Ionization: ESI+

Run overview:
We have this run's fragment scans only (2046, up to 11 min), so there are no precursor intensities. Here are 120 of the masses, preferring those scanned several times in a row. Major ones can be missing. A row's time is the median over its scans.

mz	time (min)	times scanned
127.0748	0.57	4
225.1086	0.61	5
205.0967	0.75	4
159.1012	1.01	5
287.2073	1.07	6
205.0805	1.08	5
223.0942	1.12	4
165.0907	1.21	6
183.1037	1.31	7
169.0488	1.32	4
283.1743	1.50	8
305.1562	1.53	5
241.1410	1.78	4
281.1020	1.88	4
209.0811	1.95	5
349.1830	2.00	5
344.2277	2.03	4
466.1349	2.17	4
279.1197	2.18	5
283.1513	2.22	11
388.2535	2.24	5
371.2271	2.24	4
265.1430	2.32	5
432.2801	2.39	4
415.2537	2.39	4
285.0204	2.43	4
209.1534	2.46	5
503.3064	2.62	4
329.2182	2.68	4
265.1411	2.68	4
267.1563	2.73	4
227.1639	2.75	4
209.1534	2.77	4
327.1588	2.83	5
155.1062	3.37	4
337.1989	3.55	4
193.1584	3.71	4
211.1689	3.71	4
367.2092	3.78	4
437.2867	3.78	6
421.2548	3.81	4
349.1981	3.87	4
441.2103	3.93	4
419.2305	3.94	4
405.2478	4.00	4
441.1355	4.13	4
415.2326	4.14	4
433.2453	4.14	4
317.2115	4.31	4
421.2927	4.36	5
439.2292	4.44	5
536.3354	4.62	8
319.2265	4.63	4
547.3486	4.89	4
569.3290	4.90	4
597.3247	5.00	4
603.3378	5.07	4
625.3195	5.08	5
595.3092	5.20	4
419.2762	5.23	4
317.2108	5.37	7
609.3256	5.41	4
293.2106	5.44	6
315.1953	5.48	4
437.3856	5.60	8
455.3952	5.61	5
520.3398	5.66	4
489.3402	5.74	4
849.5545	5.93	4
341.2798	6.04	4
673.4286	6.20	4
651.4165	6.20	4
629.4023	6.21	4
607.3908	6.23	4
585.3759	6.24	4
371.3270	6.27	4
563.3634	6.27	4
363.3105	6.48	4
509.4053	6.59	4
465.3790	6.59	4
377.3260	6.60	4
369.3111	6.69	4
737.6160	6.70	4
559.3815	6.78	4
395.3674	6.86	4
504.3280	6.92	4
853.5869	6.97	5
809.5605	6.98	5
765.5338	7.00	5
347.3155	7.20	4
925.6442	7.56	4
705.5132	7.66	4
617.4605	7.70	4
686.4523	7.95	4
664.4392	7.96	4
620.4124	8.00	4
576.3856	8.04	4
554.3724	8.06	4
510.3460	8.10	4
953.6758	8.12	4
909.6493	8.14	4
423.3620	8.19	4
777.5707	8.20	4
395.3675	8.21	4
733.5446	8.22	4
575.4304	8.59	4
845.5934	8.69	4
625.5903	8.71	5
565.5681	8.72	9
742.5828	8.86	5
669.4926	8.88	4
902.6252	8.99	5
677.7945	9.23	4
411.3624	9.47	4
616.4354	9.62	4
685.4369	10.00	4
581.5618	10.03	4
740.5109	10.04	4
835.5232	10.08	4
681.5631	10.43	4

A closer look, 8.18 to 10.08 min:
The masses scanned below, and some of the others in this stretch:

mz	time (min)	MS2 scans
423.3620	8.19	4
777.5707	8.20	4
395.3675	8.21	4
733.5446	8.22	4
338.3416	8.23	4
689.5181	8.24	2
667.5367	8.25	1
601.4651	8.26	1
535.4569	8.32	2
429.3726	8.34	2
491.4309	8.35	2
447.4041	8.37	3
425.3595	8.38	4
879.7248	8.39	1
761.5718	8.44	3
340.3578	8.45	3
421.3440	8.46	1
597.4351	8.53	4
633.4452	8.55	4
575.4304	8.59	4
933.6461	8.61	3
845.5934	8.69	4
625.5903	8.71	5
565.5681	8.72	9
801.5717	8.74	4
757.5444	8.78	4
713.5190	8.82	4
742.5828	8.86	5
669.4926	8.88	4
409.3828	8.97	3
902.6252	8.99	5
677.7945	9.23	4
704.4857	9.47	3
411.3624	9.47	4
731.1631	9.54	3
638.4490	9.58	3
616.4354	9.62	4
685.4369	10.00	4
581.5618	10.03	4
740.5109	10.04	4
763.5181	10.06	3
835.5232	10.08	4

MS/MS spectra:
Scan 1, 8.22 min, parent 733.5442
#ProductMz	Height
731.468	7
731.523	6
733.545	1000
Best ion formula, uncertain: C38H78NaO11+. Another ion of the same compound would help confirm this.

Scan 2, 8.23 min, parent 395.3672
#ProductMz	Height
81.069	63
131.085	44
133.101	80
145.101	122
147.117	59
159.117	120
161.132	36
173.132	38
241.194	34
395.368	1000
Best ion formula, uncertain: C29H47+. Confidence 0.88. Class: Steroids and steroid derivatives.
Peak assignments:
m/z 81.069 C6H9+
m/z 131.085 C10H11+
m/z 133.101 C10H13+
m/z 145.101 C11H13+
m/z 147.117 C11H15+
m/z 159.117 C12H15+
m/z 161.132 C12H17+
m/z 173.132 C13H17+
m/z 241.194 C18H25+ loss of C11H22
m/z 395.368 precursor
Chance of each structure:
0.19 Ikshusterol, CCC(CCC(C)C1CCC2C3C(O)C=C4CC(O)CCC4(C)C3CCC12C)C(C)C as [M+H-2H2O]+
0.04 Stigmast-4-ene-3,6-diol, CCC(CCC(C)C1CCC2C3CC(O)C4=CC(O)CCC4(C)C3CCC12C)C(C)C as [M+H-2H2O]+
0.04 CCC(CCC(C)C1CCC2C3C=CC4=CC=CCC4(C)C3CCC12C)C(C)C as [M+H]+
0.73 none of these

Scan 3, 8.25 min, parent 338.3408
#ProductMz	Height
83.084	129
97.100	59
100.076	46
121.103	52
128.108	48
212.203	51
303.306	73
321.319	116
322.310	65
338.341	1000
Best ion formula, uncertain: C22H44NO+.

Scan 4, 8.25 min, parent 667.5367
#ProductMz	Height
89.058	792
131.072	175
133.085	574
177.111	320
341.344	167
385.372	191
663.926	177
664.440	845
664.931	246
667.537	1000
Best ion formula, uncertain: C36H75O10+.

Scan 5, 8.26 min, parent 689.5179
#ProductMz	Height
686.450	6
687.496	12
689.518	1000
Best ion formula, uncertain: C36H74NaO10+. Another ion of the same compound would help confirm this.

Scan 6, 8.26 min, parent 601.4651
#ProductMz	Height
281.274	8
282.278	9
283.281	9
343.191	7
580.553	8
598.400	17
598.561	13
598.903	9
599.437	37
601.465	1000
Best ion formula, uncertain: C32H66NaO8+. Another ion of the same compound would help confirm this.

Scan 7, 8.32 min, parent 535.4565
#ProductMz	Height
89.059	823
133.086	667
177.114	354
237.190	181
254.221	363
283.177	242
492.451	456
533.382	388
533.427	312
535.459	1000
Best ion formula, uncertain: C30H63O7+. This scan alone may not settle the call.

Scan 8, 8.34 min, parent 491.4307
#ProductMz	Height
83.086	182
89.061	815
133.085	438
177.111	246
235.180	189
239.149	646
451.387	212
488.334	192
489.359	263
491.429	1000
Ion C28H59O6+, likely [M+H]+ of C28H58O6; structure open.

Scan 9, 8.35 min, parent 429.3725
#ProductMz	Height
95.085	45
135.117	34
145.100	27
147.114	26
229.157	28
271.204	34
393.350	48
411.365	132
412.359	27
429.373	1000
Composition C29H49O2+; not identified further.

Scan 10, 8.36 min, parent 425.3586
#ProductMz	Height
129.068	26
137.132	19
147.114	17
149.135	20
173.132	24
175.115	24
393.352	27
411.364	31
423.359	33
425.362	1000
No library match. No confident formula. Low-mass fragments fit 173.132 C13H17+, 137.132 C10H17+.

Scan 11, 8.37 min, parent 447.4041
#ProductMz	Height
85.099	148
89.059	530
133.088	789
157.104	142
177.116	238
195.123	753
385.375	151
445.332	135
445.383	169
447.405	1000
Best ion formula, uncertain: C26H55O5+.

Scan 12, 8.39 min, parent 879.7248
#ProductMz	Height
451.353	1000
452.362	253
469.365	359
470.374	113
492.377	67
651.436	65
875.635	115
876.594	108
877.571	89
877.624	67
Best ion formula, uncertain: C58H96NaO4+. Confidence 0.88. Class: Steroids and steroid derivatives.
Peak assignments:
m/z 451.353 C29H48NaO2+

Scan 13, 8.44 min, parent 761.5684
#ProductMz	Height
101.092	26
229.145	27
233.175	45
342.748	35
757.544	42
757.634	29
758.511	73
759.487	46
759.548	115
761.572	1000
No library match. No confident formula.

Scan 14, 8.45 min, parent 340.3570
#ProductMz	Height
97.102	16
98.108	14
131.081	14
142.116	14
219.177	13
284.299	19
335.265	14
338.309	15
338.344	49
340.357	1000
Composition C22H46NO+; not identified further. This scan alone may not settle the call.

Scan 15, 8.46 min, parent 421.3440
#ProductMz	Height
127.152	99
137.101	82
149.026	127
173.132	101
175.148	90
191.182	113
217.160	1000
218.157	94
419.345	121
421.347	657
Best ion formula, uncertain: C30H45O+. This scan alone may not settle the call.

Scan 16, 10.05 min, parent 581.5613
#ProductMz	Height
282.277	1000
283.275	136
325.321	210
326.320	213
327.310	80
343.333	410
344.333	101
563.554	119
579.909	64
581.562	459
Composition C36H73N2O3+; not identified further. Confidence 0.93.
Peak assignments:
m/z 282.277 C18H36NO+
m/z 283.275 C17H35N2O+
m/z 325.321 C20H41N2O+
m/z 581.562 precursor

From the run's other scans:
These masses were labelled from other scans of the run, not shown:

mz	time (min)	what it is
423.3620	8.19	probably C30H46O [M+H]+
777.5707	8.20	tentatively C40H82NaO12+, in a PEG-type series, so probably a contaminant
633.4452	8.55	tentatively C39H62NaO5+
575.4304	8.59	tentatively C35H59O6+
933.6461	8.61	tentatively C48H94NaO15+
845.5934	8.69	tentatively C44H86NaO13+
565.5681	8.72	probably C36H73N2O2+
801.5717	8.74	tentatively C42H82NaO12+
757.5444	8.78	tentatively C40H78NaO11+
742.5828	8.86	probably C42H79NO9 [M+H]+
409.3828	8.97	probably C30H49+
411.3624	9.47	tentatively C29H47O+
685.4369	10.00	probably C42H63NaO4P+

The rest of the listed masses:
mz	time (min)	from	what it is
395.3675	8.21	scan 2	tentatively C29H47+
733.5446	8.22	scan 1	tentatively C38H78NaO11+, in a PEG-type series, so probably a contaminant
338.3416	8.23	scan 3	tentatively C22H44NO+
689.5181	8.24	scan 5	tentatively C36H74NaO10+, in a PEG-type series, so probably a contaminant
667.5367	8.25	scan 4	tentatively C36H75O10+
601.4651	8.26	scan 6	tentatively C32H66NaO8+
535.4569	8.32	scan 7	tentatively C30H63O7+
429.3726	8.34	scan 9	probably C29H49O2+
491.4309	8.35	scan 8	probably C28H58O6 [M+H]+
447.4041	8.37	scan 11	tentatively C26H55O5+
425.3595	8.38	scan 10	unknown
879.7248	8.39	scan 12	tentatively C58H96NaO4+
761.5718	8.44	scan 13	unknown
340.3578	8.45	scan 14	probably C22H46NO+
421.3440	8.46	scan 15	tentatively C30H45O+
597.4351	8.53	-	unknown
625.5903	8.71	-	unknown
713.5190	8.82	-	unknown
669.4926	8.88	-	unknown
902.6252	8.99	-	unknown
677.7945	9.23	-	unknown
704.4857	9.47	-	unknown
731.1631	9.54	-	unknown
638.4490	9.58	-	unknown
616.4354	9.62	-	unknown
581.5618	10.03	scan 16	C36H73N2O3+
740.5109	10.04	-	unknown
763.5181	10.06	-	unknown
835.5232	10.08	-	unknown